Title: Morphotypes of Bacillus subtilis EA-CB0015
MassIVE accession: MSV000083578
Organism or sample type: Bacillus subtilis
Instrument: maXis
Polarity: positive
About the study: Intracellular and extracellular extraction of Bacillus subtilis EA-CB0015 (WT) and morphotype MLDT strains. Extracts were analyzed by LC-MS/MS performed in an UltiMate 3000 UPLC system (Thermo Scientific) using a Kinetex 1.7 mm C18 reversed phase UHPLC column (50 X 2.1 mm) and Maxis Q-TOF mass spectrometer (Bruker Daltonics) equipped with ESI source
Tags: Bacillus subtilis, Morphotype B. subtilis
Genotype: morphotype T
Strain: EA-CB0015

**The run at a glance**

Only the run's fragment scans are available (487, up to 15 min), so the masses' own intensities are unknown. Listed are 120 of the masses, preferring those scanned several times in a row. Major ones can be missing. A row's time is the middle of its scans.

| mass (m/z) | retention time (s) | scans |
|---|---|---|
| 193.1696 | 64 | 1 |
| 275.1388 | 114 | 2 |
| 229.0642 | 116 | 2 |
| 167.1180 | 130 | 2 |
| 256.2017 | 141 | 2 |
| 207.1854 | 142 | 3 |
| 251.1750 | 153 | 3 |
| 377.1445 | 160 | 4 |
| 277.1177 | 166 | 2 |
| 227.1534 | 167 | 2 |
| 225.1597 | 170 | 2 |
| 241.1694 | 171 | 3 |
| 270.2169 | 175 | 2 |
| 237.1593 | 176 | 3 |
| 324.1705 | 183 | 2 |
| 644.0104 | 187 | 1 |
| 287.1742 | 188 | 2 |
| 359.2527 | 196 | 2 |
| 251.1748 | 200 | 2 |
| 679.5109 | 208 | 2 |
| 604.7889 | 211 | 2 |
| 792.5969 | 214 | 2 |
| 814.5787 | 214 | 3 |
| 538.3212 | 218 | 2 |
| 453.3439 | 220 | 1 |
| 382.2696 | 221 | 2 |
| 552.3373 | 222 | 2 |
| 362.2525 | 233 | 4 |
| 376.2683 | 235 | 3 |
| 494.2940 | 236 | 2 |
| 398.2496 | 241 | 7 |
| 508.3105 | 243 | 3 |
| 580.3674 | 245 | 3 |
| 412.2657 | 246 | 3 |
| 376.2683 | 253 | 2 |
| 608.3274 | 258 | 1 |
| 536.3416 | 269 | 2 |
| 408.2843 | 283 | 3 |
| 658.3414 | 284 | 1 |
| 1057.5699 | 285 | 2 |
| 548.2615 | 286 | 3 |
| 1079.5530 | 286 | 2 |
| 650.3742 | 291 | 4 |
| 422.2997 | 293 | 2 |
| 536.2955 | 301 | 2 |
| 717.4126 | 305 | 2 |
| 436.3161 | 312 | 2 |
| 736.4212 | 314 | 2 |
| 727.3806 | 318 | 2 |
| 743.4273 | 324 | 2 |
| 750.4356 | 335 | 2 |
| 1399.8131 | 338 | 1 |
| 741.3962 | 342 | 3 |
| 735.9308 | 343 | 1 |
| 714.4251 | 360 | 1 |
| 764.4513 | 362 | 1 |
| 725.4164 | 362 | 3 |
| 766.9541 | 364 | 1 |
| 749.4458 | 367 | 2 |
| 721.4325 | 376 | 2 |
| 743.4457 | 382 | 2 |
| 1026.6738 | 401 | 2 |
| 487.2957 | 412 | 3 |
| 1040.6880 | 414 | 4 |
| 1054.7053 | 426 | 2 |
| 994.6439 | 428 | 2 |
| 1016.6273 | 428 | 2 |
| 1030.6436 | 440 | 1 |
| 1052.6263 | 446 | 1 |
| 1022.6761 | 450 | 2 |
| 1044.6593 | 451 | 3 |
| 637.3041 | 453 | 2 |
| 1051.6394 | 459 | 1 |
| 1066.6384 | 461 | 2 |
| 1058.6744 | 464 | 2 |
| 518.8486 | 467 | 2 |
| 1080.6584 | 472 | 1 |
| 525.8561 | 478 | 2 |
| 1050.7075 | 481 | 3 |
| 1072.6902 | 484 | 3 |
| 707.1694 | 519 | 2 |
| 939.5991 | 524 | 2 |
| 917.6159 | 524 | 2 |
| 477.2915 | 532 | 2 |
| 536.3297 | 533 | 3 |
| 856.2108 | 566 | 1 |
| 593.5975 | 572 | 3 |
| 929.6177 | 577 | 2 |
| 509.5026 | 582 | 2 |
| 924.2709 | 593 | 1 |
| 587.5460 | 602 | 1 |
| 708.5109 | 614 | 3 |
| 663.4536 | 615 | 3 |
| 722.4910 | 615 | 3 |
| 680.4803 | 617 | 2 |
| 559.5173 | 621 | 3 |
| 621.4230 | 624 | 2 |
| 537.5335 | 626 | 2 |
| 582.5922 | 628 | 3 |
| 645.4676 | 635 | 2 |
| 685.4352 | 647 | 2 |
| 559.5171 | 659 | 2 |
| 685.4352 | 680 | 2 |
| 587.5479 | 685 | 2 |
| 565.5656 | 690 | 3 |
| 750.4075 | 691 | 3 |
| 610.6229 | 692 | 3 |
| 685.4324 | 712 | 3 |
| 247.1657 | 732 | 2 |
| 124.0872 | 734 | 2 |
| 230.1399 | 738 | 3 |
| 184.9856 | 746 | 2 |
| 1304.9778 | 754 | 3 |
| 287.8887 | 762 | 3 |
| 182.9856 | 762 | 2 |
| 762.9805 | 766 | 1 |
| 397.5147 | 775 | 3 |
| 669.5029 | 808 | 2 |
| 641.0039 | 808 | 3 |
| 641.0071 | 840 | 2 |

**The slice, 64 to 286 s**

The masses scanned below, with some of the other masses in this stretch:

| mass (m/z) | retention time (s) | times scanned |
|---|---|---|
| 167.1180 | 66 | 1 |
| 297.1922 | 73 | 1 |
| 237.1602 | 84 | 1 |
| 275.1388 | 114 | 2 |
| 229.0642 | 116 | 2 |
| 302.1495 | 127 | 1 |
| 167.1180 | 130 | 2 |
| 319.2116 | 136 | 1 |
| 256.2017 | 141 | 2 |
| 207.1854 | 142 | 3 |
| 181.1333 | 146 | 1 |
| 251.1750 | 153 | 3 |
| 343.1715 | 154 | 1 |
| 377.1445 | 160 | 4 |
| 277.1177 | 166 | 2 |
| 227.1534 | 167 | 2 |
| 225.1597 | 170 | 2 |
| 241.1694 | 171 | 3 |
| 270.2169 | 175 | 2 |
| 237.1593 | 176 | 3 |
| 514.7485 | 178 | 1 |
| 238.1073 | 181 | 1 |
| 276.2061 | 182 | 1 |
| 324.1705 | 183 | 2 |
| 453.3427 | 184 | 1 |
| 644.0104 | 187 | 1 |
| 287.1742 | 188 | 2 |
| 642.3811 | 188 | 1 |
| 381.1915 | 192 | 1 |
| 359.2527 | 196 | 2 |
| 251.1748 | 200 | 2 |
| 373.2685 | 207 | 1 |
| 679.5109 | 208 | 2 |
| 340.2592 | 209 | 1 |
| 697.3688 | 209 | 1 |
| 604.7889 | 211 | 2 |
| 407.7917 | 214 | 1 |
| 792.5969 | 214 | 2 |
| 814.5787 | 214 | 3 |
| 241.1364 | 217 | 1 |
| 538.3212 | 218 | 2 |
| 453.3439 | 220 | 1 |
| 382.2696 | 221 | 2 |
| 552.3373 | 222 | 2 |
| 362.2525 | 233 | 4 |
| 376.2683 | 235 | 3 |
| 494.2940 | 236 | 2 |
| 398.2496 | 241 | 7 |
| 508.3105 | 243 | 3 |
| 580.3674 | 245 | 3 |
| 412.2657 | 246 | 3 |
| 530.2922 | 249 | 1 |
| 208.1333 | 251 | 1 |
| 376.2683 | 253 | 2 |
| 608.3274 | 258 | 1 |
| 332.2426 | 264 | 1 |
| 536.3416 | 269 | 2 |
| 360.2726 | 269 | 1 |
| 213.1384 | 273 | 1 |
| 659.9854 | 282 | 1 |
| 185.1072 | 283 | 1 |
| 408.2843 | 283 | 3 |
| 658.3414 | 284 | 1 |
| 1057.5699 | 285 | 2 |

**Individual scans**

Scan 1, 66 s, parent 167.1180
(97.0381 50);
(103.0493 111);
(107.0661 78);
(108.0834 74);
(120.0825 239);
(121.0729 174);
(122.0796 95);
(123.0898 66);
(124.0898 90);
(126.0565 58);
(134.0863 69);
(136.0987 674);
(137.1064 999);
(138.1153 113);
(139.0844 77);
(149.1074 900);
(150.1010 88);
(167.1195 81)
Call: Likely formula C9H14N2O ([M+H]+, ion C9H15N2O+). Confidence 0.96.
Ranked candidates for C9H14N2O [M+H]+: 2-(3,5,6-trimethylpyrazin-2-yl)ethanol, Cc1nc(C)c(CCO)nc1C, p=0.18 | other, p=0.82
Fragment ions: m/z 120.0825 C8H10N+ (loss of CH5NO) | m/z 137.1064 C8H13N2+ (loss of CH2O) | m/z 149.1074 C9H13N2+ (loss of H2O) | m/z 167.1195 precursor

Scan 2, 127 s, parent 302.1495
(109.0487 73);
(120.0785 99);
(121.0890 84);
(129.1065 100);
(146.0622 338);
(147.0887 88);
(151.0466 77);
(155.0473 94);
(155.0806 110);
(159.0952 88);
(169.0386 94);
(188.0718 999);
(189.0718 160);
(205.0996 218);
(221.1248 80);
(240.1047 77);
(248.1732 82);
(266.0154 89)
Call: Fragments with one fitting formula: 109.0487 C3H9O4+.

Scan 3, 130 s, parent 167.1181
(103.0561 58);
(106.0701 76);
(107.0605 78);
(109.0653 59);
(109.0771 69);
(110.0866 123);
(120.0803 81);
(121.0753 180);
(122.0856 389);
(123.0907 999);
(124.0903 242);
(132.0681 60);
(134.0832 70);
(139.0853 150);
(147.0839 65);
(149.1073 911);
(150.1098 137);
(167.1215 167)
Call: Likely formula C9H14N2O ([M+H]+, ion C9H15N2O+). Confidence 0.96.
Fragment ions: m/z 107.0605 C6H7N2+ (loss of C3H8O) | m/z 109.0653 C7H9O+ (loss of C2H6N2) | m/z 109.0771 C6H9N2+ (loss of C3H6O) | m/z 120.0803 C8H10N+ (loss of CH5NO) | m/z 121.0753 C7H9N2+ (loss of C2H6O) | m/z 123.0907 C7H11N2+ (loss of C2H4O) | m/z 149.1073 C9H13N2+ (loss of H2O)

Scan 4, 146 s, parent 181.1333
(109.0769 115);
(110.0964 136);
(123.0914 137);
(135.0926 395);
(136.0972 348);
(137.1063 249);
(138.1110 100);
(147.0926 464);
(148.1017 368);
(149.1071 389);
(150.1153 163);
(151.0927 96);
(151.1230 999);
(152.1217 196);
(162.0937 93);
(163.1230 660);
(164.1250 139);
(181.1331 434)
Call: Likely formula C10H16N2O ([M+H]+, ion C10H17N2O+). Confidence 0.90.
Fragment ions: m/z 109.0769 C6H9N2+ (loss of C4H8O) | m/z 110.0964 C7H12N+ (loss of C3H5NO) | m/z 123.0914 C7H11N2+ (loss of C3H6O) | m/z 135.0926 C8H11N2+ (loss of C2H6O) | m/z 137.1063 C8H13N2+ (loss of C2H4O) | m/z 147.0926 C9H11N2+ | m/z 149.1071 C9H13N2+ (loss of CH4O) | m/z 151.1230 C9H15N2+ (loss of CH2O) | m/z 163.1230 C10H15N2+ (loss of H2O) | m/z 181.1331 precursor

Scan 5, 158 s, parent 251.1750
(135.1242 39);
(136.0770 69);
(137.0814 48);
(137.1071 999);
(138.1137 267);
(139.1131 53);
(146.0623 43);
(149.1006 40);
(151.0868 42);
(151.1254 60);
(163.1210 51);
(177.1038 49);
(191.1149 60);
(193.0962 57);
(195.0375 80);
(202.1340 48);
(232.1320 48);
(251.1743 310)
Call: Composition C14H23N2O2+; not identified further. Confidence 0.93.
Fragment ions: m/z 136.0770 C8H10NO+ | m/z 137.1071 C8H13N2+ | m/z 139.1131 C9H15O+ | m/z 151.0868 C8H11N2O+ | m/z 177.1038 C10H13N2O+ (loss of C4H10O) | m/z 193.0962 C10H13N2O2+ (loss of C4H10) | m/z 251.1743 precursor

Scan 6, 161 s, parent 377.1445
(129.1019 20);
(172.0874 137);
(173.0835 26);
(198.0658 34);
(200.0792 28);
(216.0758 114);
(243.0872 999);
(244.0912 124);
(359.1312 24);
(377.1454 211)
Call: [M+H]+ of C17H20N4O6: Riboflavin, Cc1cc2nc3c(=O)[nH]c(=O)nc-3n(CC(O)C(O)C(O)CO)c2cc1C. Confidence 0.92. Likely class: Pteridines and derivatives.
Ranked candidates for C17H20N4O6 [M+H]+: Riboflavin, Cc1cc2nc3c(=O)[nH]c(=O)nc-3n(CC(O)C(O)C(O)CO)c2cc1C, p=0.92 | other, p=0.08
Fragment ions: m/z 172.0874 C10H10N3+ | m/z 216.0758 C11H10N3O2+ | m/z 377.1454 precursor

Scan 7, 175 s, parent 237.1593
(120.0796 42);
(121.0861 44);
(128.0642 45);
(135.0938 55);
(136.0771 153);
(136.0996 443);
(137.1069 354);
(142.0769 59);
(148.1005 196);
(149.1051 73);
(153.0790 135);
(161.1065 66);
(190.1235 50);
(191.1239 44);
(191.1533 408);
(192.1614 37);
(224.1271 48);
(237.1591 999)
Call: Likely formula C13H20N2O2 ([M+H]+, ion C13H21N2O2+). Confidence 0.98. Likely class: Carboxylic acids and derivatives.
Fragment ions: m/z 136.0771 C8H10NO+ | m/z 137.1069 C8H13N2+ | m/z 161.1065 C10H13N2+ (loss of C3H8O2) | m/z 190.1235 C12H16NO+ (loss of CH5NO) | m/z 191.1533 C12H19N2+ (loss of CH2O2) | m/z 237.1591 precursor

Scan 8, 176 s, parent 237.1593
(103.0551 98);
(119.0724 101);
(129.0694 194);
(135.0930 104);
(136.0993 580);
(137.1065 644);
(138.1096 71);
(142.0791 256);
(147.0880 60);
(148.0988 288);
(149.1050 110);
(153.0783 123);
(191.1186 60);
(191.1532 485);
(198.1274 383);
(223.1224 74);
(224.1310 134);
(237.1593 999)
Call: Likely formula C13H20N2O2 ([M+H]+, ion C13H21N2O2+). Confidence 0.98. Likely class: Carboxylic acids and derivatives.
Fragment ions: m/z 103.0551 C8H7+ | m/z 129.0694 C10H9+ | m/z 135.0930 C8H11N2+ | m/z 137.1065 C8H13N2+ | m/z 191.1186 C11H15N2O+ (loss of C2H6O) | m/z 191.1532 C12H19N2+ (loss of CH2O2) | m/z 237.1593 precursor

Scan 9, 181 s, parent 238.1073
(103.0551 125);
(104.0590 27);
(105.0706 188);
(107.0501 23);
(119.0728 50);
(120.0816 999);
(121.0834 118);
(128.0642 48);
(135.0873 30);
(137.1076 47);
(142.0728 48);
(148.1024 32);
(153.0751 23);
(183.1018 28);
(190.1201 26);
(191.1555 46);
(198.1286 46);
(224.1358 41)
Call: Likely formula C12H15NO4 ([M+H]+, ion C12H16NO4+). Confidence 0.96. Likely class: Carboxylic acids and derivatives.
Ranked candidates for C12H15NO4 [M+H]+: N-lactoyl-phenylalanine, CC(O)C(=O)NC(Cc1ccccc1)C(=O)O, p=0.10 | other, p=0.90
Fragment ions: m/z 103.0551 C8H7+ | m/z 105.0706 C8H9+ | m/z 120.0816 C8H10N+

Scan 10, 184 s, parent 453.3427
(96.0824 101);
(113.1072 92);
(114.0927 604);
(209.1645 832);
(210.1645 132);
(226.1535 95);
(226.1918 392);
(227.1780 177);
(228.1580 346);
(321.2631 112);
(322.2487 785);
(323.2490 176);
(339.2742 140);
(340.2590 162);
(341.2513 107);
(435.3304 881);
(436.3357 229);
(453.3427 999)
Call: Composition C24H45N4O4+; not identified further. Confidence 0.99.
Fragment ions: m/z 96.0824 C6H10N+ | m/z 113.1072 C6H13N2+ | m/z 114.0927 C6H12NO+ | m/z 209.1645 C12H21N2O+ | m/z 226.1918 C12H24N3O+ | m/z 322.2487 C18H32N3O2+ | m/z 323.2490 C22H31N2+ | m/z 339.2742 C18H35N4O2+ | m/z 340.2590 C18H34N3O3+ | m/z 435.3304 C24H43N4O3+ (loss of H2O) | m/z 453.3427 precursor

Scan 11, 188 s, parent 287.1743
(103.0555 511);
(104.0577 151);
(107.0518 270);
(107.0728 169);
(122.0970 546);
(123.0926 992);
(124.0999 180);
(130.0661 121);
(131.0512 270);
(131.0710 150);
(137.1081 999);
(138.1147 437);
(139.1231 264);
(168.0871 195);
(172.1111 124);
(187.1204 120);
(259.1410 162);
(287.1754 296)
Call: Likely formula C17H22N2O2 ([M+H]+, ion C17H23N2O2+). Confidence 0.94. Likely class: Carboxylic acids and derivatives.
Fragment ions: m/z 103.0555 C8H7+ | m/z 122.0970 C8H12N+ | m/z 123.0926 C7H11N2+ | m/z 130.0661 C9H8N+ | m/z 137.1081 C8H13N2+ | m/z 139.1231 C8H15N2+ | m/z 172.1111 C12H14N+ | m/z 287.1754 precursor

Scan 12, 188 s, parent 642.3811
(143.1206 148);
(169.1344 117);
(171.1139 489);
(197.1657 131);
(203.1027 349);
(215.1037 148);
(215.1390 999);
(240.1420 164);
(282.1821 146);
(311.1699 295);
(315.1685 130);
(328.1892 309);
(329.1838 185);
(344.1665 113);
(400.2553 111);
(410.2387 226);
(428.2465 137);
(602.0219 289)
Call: Likely formula C29H51N7O9 ([M+H]+, ion C29H52N7O9+). A better scan would help confirm this. Confidence 0.89.
Fragment ions: m/z 169.1344 C9H17N2O+ | m/z 171.1139 C8H15N2O2+ | m/z 197.1657 C11H21N2O+ | m/z 215.1390 C10H19N2O3+ | m/z 282.1821 C14H24N3O3+ | m/z 428.2465 C14H34N7O8+

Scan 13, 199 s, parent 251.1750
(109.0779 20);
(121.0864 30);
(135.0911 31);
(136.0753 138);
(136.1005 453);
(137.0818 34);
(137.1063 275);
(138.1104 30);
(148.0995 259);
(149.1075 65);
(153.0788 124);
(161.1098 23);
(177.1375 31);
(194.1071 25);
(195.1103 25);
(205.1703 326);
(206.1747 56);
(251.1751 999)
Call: Likely formula C14H22N2O2 ([M+H]+, ion C14H23N2O2+). Confidence 0.98. Likely class: Carboxylic acids and derivatives.
Fragment ions: m/z 135.0911 C8H11N2+ | m/z 136.0753 C8H10NO+ | m/z 137.1063 C8H13N2+ | m/z 149.1075 C9H13N2+ | m/z 177.1375 C11H17N2+ (loss of C3H6O2) | m/z 205.1703 C13H21N2+ (loss of CH2O2)

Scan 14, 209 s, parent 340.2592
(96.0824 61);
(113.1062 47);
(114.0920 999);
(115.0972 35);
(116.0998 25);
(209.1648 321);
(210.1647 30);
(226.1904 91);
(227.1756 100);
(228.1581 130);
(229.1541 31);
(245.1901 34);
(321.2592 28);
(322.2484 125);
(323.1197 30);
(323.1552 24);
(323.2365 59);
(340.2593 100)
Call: Tentative composition C18H34N3O3+. Confidence 0.89.
Fragment ions: m/z 96.0824 C6H10N+ | m/z 113.1062 C6H13N2+ | m/z 114.0920 C6H12NO+ | m/z 209.1648 C12H21N2O+ | m/z 226.1904 C12H24N3O+ | m/z 227.1756 C12H23N2O2+ | m/z 228.1581 C12H22NO3+ | m/z 322.2484 C18H32N3O2+ (loss of H2O) | m/z 323.2365 C18H31N2O3+ (loss of NH3) | m/z 340.2593 precursor

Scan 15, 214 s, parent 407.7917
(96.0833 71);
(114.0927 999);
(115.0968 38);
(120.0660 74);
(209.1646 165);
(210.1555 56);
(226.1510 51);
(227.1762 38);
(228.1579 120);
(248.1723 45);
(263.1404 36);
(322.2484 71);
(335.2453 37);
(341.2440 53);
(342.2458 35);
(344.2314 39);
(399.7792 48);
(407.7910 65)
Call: Fragments with one fitting formula: 120.0660 C4H10NO3+, 114.0927 C6H12NO+.

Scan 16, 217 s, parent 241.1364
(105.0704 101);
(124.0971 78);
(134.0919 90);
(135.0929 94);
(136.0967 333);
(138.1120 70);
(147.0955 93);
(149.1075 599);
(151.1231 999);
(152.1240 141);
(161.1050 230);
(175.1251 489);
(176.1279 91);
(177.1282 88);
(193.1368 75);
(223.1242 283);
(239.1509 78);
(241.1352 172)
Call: Fragments with one fitting formula: 105.0704 C8H9+. Formula candidates: C12H21N2OS+ 0.39.

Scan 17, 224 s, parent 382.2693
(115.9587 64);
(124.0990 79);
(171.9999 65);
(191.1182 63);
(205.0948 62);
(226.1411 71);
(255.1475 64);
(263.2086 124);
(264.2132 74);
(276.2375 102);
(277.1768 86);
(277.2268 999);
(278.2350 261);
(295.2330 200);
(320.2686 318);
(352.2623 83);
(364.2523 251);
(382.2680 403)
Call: Formula candidates: C20H36N3O4+ 0.12.

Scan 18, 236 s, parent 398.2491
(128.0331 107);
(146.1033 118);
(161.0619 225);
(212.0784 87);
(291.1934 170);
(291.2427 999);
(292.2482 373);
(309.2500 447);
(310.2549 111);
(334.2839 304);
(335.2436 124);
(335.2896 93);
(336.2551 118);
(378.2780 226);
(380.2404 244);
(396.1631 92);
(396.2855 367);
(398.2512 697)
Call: Likely formula C19H37NO6 ([M+Na]+, ion C19H37NNaO6+). Another ion of the same compound would help confirm this. Confidence 0.92.
Fragment ions: m/z 291.1934 C16H28NaO3+ | m/z 335.2436 C17H35O6+ (loss of C2H2NNa) | m/z 380.2404 C19H35NNaO5+ (loss of H2O) | m/z 398.2512 precursor

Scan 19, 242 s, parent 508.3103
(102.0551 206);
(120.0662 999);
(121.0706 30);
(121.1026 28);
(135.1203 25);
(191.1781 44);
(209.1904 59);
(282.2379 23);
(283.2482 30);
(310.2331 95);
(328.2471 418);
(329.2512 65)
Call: Likely formula C24H45NO10 ([M+H]+, ion C24H46NO10+). Confidence 0.94. Likely class: Fatty Acyls.
Fragment ions: m/z 102.0551 C4H8NO2+ | m/z 120.0662 C4H10NO3+ | m/z 209.1904 C14H25O+ | m/z 328.2471 C18H34NO4+

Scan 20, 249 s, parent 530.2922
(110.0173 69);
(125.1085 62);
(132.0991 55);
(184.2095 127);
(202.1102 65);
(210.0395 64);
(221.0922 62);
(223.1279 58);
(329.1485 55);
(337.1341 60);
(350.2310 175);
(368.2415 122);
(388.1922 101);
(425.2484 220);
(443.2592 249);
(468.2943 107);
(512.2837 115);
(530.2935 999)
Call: Mass differences fit H2O to 512.2837, C6H10O5 to 368.2415, C6H12O6 to 350.2310. Fragments with one fitting formula: 125.1085 C7H13N2+.

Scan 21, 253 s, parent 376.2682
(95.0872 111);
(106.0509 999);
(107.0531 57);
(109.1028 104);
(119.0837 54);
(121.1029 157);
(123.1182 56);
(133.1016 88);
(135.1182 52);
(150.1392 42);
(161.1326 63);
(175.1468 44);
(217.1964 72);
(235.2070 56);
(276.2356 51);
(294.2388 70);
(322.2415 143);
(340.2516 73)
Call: Likely formula C19H37NO6 ([M+H]+, ion C19H38NO6+). Confidence 0.97.
Ranked candidates for C19H37NO6 [M+H]+: O=C(CCCCCCCC(O)CCCCCCCO)NC(CO)C(=O)O (in silico), p=0.07 | O=C(CCCCCCCCC(O)CCCCCCO)NC(CO)C(=O)O (in silico), p=0.07 | other, p=0.86
Fragment ions: m/z 95.0872 C7H11+ | m/z 106.0509 C3H8NO3+ | m/z 109.1028 C8H13+ | m/z 121.1029 C9H13+ | m/z 123.1182 C9H15+ | m/z 133.1016 C10H13+ | m/z 135.1182 C10H15+ | m/z 161.1326 C12H17+ | m/z 217.1964 C16H25+ | m/z 235.2070 C16H27O+ | m/z 322.2415 C19H32NO3+ (loss of 3 H2O) | m/z 340.2516 C19H34NO4+ (loss of 2 H2O)

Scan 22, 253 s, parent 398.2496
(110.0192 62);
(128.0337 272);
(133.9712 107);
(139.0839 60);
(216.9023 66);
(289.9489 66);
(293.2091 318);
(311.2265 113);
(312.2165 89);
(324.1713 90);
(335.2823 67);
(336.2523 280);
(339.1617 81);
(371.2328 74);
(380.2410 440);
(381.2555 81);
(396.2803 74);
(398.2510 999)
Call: Likely formula C19H37NO6 ([M+Na]+, ion C19H37NNaO6+). Another ion of the same compound would help confirm this. Confidence 0.92.
Fragment ions: m/z 128.0337 C5H6NO3+ | m/z 293.2091 C16H30NaO3+ | m/z 336.2523 C18H35NNaO3+ (loss of CH2O3) | m/z 380.2410 C19H35NNaO5+ (loss of H2O) | m/z 398.2510 precursor

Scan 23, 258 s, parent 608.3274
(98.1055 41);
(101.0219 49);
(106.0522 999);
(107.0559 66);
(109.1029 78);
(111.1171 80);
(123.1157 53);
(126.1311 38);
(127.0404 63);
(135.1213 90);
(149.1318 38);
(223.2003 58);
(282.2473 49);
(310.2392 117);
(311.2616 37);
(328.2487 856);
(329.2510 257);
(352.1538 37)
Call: Fragments with one fitting formula: 111.1171 C8H15+, 109.1029 C8H13+.

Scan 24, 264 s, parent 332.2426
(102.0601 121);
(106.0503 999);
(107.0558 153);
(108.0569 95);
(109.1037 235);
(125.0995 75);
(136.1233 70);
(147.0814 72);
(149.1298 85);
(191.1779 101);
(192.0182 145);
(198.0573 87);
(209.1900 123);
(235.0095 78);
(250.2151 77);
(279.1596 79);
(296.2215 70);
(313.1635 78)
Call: Composition C17H34NO5+; not identified further. Confidence 0.95.
Fragment ions: m/z 106.0503 C3H8NO3+ | m/z 147.0814 C10H11O+ | m/z 209.1900 C14H25O+ | m/z 250.2151 C16H28NO+ | m/z 296.2215 C17H30NO3+ (loss of 2 H2O)

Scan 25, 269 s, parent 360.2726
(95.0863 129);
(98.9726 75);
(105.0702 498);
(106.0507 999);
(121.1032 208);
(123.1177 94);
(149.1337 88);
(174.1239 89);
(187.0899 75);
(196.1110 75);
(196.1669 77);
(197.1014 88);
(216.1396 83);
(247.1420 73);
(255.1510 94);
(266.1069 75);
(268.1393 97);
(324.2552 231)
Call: Likely formula C19H37NO5 ([M+H]+, ion C19H38NO5+). Confidence 0.88. Likely class: Carboxylic acids and derivatives. A better scan would help confirm this.
Ranked candidates for C19H37NO5 [M+H]+: CC(O)C(NC(=O)CCCCCCCCCCCCCCO)C(=O)O (in silico), p=0.08 | CCCCCCCCCCCCC(O)CC(=O)NC(C(=O)O)C(C)O (in silico), p=0.04 | other, p=0.88
Fragment ions: m/z 95.0863 C7H11+ | m/z 105.0702 C8H9+ | m/z 106.0507 C3H8NO3+ | m/z 123.1177 C9H15+ | m/z 149.1337 C11H17+ | m/z 324.2552 C19H34NO3+ (loss of 2 H2O)

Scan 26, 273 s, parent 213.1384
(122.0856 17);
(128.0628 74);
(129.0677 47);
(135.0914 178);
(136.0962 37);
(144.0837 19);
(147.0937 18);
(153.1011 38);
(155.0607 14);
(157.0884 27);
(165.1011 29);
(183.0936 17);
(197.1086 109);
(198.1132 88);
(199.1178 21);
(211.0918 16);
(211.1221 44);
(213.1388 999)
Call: Likely formula C14H16N2 ([M+H]+, ion C14H17N2+). Confidence 0.96.
Ranked candidates for C14H16N2 [M+H]+: 2-benzyl-3,5,6-trimethylpyrazine, Cc1nc(C)c(Cc2ccccc2)nc1C (in silico), p=0.21 | other, p=0.79
Fragment ions: m/z 135.0914 C8H11N2+ (loss of C6H6) | m/z 155.0607 C10H7N2+ (loss of C4H10) | m/z 183.0936 C12H11N2+ (loss of C2H6) | m/z 197.1086 C13H13N2+ (loss of CH4) | m/z 213.1388 precursor

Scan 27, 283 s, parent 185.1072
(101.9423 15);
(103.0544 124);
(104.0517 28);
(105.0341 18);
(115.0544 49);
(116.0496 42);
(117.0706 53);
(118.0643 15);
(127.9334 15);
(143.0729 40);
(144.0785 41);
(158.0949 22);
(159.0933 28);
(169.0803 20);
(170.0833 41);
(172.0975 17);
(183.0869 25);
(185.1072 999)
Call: Composition C12H13N2+; not identified further. Confidence 1.00.
Fragment ions: m/z 103.0544 C8H7+ (loss of C4H6N2) | m/z 115.0544 C9H7+ (loss of C3H6N2) | m/z 116.0496 C8H6N+ (loss of C4H7N) | m/z 117.0706 C9H9+ (loss of C3H4N2) | m/z 118.0643 C8H8N+ (loss of C4H5N) | m/z 159.0933 C10H11N2+ (loss of C2H2) | m/z 185.1072 precursor

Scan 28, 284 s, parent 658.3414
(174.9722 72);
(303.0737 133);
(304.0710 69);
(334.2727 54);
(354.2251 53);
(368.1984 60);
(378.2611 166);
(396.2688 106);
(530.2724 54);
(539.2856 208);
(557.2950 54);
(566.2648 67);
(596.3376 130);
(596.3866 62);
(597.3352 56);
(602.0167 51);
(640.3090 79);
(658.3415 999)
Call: Likely formula C30H53NO13 ([M+Na]+, ion C30H53NNaO13+). Another ion of the same compound would help confirm this. Confidence 0.77.
Fragment ions: m/z 303.0737 C12H15O9+ | m/z 378.2611 C20H37NNaO4+ | m/z 596.3376 C29H51NNaO10+ (loss of CH2O3) | m/z 658.3415 precursor

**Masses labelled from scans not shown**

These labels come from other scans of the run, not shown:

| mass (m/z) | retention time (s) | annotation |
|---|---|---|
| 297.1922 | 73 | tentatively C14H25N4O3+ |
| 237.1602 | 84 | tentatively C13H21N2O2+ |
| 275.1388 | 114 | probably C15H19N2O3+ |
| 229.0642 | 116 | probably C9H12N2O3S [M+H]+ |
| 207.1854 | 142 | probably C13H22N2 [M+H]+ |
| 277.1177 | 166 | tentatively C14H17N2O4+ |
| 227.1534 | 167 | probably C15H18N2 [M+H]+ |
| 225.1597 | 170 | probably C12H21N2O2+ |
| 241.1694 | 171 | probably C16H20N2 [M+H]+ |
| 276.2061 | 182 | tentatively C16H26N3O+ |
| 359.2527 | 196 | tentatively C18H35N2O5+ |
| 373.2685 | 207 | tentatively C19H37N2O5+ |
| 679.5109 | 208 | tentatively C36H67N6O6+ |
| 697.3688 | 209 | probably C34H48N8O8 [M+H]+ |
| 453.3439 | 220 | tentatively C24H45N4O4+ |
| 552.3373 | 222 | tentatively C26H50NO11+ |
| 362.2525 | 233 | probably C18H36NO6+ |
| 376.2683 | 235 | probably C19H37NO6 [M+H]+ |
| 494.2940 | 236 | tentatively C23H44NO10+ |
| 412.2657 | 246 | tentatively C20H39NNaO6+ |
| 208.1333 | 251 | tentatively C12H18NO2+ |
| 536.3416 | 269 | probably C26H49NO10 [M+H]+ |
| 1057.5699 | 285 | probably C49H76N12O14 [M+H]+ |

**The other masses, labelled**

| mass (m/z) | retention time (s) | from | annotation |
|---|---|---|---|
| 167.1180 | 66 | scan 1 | probably C9H14N2O [M+H]+ |
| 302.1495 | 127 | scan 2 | unassigned |
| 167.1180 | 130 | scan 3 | probably C9H14N2O [M+H]+ |
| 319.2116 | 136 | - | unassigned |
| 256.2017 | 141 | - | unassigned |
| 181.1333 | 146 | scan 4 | probably C10H16N2O [M+H]+ |
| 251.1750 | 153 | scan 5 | C14H23N2O2+ |
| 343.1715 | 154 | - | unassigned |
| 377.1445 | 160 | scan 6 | Riboflavin, C17H20N4O6 [M+H]+ |
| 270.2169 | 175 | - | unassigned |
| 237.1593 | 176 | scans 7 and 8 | probably C13H20N2O2 [M+H]+ |
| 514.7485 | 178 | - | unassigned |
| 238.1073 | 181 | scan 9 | probably C12H15NO4 [M+H]+ |
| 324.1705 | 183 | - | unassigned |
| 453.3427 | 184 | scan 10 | C24H45N4O4+ |
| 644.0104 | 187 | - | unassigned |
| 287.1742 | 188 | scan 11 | probably C17H22N2O2 [M+H]+ |
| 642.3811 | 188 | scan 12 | probably C29H51N7O9 [M+H]+ |
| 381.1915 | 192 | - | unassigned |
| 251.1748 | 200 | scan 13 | probably C14H22N2O2 [M+H]+ |
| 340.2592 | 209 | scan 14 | tentatively C18H34N3O3+ |
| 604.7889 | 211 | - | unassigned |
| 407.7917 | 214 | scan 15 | unassigned |
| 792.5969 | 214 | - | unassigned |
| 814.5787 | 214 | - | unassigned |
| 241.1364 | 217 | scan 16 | unassigned |
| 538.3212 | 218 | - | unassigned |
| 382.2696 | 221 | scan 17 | unassigned |
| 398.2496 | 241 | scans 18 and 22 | probably C19H37NO6 [M+Na]+ |
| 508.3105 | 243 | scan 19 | probably C24H45NO10 [M+H]+ |
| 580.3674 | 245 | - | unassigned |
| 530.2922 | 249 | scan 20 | unassigned |
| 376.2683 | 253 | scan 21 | probably C19H37NO6 [M+H]+ |
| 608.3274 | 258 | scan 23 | unassigned |
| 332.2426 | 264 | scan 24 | C17H34NO5+ |
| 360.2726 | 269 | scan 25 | probably C19H37NO5 [M+H]+ |
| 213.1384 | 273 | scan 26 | probably C14H16N2 [M+H]+ |
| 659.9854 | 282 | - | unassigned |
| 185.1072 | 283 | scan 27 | C12H13N2+ |
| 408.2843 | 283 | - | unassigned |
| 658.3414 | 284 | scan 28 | probably C30H53NO13 [M+Na]+ |